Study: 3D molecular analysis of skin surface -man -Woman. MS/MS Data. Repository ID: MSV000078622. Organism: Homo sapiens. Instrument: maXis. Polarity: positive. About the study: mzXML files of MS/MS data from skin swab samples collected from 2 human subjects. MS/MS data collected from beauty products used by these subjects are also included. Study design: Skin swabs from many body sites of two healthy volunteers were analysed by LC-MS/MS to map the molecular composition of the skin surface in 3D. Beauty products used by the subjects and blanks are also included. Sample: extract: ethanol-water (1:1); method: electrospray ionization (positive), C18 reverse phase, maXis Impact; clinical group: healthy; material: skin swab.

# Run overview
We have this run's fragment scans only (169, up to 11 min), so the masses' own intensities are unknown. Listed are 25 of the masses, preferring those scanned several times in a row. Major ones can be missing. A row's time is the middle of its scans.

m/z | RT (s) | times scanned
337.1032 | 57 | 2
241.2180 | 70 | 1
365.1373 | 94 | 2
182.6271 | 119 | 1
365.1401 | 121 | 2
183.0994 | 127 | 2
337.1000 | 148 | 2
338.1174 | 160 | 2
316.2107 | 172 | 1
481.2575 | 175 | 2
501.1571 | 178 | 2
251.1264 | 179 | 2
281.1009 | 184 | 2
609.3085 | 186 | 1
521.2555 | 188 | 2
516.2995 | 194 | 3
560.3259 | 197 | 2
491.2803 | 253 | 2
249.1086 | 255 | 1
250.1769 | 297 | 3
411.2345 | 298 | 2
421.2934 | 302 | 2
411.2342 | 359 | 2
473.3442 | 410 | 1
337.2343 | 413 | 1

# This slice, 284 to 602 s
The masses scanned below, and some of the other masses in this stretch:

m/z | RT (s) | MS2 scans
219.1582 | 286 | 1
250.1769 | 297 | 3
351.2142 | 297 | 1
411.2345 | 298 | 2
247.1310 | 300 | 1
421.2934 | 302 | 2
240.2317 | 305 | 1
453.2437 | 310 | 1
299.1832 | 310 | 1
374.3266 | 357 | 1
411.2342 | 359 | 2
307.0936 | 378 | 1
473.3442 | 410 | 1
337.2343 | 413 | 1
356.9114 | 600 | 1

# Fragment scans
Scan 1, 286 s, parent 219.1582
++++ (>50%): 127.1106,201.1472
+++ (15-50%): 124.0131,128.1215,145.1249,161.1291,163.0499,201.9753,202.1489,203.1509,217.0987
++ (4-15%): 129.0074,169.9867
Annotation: Tentatively the lipid MG 8:0 (C11H22O4, [M+H]+). Some main peaks are unassigned, so the spectrum may be mixed.

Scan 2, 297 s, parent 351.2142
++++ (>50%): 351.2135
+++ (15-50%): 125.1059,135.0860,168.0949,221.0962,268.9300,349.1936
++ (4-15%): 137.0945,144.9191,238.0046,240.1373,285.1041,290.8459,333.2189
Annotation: Tentative composition C18H32NaO5+. This spectrum alone may not be enough to confirm it. Some main peaks are unassigned, so the spectrum may be mixed.

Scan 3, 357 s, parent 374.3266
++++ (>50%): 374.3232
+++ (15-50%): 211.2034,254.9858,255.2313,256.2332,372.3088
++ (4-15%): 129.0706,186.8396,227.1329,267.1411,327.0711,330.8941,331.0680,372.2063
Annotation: Tentative composition C21H44NO4+.

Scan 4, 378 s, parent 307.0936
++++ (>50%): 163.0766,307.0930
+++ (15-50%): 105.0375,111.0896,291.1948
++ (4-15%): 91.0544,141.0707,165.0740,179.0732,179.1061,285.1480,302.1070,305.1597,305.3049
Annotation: Tentative composition C17H16NaO4+.

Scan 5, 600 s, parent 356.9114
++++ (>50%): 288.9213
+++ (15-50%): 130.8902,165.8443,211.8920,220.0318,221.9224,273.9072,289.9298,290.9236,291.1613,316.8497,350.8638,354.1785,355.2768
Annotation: Likely inorganic or metal-containing ion. Confidence 0.65.

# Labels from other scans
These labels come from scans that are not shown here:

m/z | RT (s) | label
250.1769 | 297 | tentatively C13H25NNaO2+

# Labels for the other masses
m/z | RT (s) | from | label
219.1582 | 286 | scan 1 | tentatively MG 8:0, C11H22O4 [M+H]+ (the spectrum may be mixed)
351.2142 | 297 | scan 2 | tentatively C18H32NaO5+ (the spectrum may be mixed)
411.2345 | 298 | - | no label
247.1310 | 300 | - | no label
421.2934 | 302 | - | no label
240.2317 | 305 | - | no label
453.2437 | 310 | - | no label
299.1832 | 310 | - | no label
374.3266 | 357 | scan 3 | tentatively C21H44NO4+
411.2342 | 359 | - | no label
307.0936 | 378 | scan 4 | tentatively C17H16NaO4+
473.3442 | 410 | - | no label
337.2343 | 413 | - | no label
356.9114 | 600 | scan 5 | probably an inorganic or metal-containing ion